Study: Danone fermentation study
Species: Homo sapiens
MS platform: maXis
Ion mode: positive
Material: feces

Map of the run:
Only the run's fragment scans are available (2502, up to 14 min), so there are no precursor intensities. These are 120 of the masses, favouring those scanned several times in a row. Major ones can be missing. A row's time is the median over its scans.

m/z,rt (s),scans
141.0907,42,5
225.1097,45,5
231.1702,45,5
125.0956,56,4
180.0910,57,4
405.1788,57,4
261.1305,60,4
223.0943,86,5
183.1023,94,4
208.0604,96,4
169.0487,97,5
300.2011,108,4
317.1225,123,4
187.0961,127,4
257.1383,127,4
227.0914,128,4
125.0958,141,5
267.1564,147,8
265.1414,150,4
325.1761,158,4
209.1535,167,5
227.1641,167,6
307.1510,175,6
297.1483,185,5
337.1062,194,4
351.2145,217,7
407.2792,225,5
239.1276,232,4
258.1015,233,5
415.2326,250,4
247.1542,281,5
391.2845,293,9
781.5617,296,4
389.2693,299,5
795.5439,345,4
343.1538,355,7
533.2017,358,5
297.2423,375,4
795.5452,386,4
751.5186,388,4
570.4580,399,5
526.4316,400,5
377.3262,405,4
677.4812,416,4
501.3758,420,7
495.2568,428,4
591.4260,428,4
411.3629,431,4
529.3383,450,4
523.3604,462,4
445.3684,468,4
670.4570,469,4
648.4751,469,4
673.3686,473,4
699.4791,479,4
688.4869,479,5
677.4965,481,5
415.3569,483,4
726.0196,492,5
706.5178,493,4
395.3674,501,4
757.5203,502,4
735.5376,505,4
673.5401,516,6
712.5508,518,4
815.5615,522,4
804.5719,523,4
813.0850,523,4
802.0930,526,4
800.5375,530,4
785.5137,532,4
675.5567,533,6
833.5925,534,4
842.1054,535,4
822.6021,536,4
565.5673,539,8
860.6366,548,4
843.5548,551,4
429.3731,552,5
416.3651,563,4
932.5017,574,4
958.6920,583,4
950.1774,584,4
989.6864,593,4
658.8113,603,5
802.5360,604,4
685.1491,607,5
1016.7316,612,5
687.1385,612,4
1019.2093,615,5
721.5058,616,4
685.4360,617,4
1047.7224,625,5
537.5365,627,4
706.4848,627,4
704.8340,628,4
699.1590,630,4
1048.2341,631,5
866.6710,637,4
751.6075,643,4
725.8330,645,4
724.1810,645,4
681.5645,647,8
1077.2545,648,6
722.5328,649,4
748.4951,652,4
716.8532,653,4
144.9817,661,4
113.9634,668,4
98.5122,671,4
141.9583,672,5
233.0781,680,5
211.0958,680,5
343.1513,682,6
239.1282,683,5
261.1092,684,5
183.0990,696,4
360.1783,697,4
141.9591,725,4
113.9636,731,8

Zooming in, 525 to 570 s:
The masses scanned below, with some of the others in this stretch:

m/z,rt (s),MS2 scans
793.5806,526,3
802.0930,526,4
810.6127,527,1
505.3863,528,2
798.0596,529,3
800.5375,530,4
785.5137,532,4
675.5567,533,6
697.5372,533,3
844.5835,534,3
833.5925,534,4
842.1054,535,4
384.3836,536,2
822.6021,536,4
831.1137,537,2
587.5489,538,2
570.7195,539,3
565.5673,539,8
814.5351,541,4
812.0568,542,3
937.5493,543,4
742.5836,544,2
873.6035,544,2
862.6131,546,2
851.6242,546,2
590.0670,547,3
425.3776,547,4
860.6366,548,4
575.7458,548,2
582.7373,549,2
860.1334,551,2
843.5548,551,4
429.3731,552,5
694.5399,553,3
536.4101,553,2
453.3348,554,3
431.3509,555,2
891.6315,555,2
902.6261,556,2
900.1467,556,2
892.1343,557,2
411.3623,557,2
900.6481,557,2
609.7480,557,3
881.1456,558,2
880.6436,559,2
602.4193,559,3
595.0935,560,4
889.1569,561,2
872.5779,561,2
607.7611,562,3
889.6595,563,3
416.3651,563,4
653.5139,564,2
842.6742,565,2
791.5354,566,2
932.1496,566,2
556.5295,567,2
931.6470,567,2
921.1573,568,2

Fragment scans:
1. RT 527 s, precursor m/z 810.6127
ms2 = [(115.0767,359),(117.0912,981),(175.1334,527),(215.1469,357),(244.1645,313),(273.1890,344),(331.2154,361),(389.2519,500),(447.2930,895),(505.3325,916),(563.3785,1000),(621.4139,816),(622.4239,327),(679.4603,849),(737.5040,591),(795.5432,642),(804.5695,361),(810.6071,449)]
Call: Low-mass fragments fit 117.0912 C6H13O2+.

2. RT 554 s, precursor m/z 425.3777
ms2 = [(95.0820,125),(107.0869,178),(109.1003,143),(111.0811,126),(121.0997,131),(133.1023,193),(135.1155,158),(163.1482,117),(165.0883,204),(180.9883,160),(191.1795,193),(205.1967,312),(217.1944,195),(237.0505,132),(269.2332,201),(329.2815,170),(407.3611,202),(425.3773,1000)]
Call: The ion is C30H49O+.

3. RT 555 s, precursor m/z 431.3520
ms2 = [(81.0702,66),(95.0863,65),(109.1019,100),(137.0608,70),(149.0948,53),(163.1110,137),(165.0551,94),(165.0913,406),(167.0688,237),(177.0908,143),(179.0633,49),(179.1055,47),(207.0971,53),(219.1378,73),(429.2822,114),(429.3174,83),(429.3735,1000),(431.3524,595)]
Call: Best ion formula, uncertain: C28H47O3+. A better scan would help confirm this.

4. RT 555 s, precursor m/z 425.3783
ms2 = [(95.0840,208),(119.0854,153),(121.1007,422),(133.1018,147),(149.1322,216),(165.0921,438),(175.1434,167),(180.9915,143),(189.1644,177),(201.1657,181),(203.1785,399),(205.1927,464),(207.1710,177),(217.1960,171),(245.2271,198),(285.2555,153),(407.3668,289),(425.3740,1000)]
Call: Losses from the precursor: H2O to 407.3668. Low-mass fragments fit 149.1322 C11H17+, 121.1007 C9H13+, 119.0854 C9H11+.

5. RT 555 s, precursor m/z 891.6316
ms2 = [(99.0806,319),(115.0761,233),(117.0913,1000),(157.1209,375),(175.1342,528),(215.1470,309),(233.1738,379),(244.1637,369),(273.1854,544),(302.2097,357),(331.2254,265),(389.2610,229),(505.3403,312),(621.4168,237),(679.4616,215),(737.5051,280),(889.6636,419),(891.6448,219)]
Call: Low-mass fragments fit 117.0913 C6H13O2+, 99.0806 C6H11O+.

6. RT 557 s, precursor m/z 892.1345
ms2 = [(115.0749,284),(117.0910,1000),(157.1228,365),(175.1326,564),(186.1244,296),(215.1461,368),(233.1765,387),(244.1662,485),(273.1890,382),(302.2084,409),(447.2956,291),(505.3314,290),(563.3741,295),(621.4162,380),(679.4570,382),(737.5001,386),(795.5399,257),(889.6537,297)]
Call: Low-mass fragments fit 117.0910 C6H13O2+, 115.0749 C6H11O2+.

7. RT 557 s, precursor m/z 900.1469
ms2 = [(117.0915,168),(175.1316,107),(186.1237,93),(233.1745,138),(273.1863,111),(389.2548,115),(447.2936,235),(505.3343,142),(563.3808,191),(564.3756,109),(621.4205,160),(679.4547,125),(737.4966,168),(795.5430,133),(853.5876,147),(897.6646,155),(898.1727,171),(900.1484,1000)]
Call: No annotation.

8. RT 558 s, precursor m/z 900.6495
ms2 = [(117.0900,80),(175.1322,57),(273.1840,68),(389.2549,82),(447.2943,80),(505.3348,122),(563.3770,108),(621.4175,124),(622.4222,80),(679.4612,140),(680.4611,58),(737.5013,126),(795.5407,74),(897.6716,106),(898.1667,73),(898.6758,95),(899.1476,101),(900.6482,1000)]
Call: No annotation.

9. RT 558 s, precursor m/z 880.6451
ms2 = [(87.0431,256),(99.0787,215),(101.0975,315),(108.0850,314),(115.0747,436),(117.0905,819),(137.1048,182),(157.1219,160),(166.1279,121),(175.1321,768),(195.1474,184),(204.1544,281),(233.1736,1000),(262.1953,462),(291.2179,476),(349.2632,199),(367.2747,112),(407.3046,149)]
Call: Low-mass fragments fit 157.1219 C9H17O2+, 117.0905 C6H13O2+, 115.0747 C6H11O2+.

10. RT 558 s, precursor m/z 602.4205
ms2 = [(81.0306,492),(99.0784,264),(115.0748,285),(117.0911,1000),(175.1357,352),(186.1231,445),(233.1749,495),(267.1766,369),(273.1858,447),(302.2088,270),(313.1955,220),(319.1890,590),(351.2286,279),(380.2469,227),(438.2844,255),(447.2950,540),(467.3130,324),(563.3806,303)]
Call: Low-mass fragments fit 117.0911 C6H13O2+, 115.0748 C6H11O2+.

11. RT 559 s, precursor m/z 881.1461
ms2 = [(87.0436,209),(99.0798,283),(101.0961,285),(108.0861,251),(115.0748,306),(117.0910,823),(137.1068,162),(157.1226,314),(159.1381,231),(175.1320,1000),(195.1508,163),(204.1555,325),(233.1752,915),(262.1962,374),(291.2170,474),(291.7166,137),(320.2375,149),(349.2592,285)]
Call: Low-mass fragments fit 159.1381 C9H19O2+, 157.1226 C9H17O2+, 137.1068 C8H13N2+, 117.0910 C6H13O2+, 115.0748 C6H11O2+, 101.0961 C6H13O+, 87.0436 C4H7O2+.

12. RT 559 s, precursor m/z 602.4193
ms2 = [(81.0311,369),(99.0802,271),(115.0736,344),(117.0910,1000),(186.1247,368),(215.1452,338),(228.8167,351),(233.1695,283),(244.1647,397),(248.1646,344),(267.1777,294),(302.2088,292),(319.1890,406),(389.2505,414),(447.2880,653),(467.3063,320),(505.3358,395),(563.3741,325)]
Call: Low-mass fragments fit 117.0910 C6H13O2+, 99.0802 C6H11O+.

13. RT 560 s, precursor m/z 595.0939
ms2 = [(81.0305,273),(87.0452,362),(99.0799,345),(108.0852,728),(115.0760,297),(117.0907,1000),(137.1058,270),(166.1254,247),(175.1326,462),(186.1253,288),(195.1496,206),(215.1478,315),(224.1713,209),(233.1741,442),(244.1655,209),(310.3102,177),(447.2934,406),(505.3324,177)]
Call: Low-mass fragments fit 117.0907 C6H13O2+, 99.0799 C6H11O+.

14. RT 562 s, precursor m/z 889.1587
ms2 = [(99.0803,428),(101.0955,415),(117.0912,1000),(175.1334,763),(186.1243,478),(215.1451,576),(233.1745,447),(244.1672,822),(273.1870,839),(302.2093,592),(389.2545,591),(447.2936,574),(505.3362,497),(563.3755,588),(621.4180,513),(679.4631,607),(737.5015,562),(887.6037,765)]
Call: Low-mass fragments fit 117.0912 C6H13O2+, 101.0955 C6H13O+, 99.0803 C6H11O+.

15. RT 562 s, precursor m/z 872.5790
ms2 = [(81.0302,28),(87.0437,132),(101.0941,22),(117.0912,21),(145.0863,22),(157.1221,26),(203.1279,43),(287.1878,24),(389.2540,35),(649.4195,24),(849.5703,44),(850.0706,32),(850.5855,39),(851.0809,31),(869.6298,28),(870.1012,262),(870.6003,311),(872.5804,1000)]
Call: Low-mass fragments fit 157.1221 C9H17O2+, 117.0912 C6H13O2+, 87.0437 C4H7O2+.

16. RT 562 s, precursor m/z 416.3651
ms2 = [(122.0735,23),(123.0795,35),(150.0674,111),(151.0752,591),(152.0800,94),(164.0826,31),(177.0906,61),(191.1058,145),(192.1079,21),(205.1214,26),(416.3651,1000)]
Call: Ranked ion formulas (unconfirmed): C24H51NO2P+ 0.10. Low-mass fragments fit 151.0752 C9H11O2+.

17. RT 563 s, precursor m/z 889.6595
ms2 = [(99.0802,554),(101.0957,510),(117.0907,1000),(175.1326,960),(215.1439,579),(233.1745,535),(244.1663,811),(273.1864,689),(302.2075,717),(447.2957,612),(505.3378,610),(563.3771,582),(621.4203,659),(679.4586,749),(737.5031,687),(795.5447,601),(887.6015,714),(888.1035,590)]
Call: Low-mass fragments fit 117.0907 C6H13O2+, 101.0957 C6H13O+, 99.0802 C6H11O+.

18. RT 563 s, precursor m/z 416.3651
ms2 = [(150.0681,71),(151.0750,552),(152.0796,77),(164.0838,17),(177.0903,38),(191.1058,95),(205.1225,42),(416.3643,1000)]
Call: Ranked ion formulas (unconfirmed): C24H51NO2P+ 0.09.

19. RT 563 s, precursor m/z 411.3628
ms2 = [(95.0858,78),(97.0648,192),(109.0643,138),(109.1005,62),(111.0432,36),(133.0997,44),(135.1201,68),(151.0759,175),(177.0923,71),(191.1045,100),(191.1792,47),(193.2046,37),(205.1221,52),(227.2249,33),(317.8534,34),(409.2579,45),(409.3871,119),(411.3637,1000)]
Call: Best ion formula, uncertain: C29H47O+. A better scan would help confirm this.

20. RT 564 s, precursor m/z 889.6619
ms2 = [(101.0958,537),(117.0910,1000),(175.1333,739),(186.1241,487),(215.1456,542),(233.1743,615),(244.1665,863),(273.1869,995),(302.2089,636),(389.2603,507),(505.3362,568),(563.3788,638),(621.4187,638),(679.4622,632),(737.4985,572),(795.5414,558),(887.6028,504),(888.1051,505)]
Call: Low-mass fragments fit 117.0910 C6H13O2+, 101.0958 C6H13O+.

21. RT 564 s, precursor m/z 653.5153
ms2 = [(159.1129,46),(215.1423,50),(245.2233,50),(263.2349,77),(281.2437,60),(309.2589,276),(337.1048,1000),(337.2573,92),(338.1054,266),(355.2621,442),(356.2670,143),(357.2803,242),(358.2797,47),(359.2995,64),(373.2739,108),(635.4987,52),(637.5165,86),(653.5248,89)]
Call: C42H69O5+; most likely C42H68O5 as [M+H]+. No structure assigned.

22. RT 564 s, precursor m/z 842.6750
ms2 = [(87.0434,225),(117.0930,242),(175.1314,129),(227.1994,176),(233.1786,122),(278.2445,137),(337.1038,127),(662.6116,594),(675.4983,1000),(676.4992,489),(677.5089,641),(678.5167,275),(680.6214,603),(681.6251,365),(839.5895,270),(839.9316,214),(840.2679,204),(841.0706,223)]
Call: Best ion formula, uncertain: C48H92NO10+. A better scan would help confirm this.

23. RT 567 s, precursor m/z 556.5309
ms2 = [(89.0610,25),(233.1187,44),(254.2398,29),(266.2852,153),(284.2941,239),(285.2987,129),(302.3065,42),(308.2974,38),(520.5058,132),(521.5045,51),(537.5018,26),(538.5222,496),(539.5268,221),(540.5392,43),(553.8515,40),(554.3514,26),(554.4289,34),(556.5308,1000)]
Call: The ion is C34H70NO4+. A better scan would help confirm this.

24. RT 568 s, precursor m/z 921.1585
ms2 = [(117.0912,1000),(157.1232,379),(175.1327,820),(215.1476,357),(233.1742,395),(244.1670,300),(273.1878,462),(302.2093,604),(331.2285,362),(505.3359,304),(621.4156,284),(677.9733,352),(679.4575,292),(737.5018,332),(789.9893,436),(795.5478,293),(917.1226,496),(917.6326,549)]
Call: Low-mass fragments fit 117.0912 C6H13O2+.

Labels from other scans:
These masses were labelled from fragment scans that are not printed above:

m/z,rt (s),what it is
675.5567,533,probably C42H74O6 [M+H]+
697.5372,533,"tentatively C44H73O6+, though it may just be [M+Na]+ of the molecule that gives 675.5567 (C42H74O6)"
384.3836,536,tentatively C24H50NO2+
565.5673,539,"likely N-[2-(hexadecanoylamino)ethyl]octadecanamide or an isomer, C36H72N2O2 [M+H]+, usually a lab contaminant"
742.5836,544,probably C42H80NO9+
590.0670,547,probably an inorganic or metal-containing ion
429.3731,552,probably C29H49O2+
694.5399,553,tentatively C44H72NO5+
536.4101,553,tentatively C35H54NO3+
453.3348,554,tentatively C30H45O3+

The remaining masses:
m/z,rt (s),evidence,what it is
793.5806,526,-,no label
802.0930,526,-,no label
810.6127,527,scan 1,no label
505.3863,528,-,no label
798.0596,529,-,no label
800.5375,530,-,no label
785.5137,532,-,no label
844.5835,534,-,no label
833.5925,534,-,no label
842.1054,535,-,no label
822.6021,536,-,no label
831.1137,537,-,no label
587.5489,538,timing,"probably [M+Na]+ of the molecule that gives 565.5673 (likely N-[2-(hexadecanoylamino)ethyl]octadecanamide or an isomer), usually a lab contaminant"
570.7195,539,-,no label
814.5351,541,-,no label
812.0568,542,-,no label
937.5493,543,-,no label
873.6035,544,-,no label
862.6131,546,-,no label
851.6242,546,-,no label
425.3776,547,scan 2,probably C30H49O+
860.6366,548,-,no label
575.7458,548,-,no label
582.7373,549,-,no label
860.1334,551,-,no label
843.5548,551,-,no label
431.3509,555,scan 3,tentatively C28H47O3+
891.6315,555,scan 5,no label
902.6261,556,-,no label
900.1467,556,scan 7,no label
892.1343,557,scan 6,no label
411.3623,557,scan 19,tentatively C29H47O+
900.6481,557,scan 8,no label
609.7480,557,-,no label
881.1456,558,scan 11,no label
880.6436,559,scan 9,no label
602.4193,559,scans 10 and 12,no label
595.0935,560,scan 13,no label
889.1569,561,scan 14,no label
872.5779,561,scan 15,no label
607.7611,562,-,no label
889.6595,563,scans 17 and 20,no label
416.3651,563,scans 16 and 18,no label
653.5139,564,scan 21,probably C42H68O5 [M+H]+
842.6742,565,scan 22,tentatively C48H92NO10+
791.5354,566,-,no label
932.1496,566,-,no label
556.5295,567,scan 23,probably C34H70NO4+
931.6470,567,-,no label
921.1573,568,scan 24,no label

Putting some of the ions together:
- At 539 s, 2 masses probably come from one molecule, likely N-[2-(hexadecanoylamino)ethyl]octadecanamide or an isomer (C36H72N2O2), usually a lab contaminant: 565.5673 [M+H]+ and 587.5489 [M+Na]+.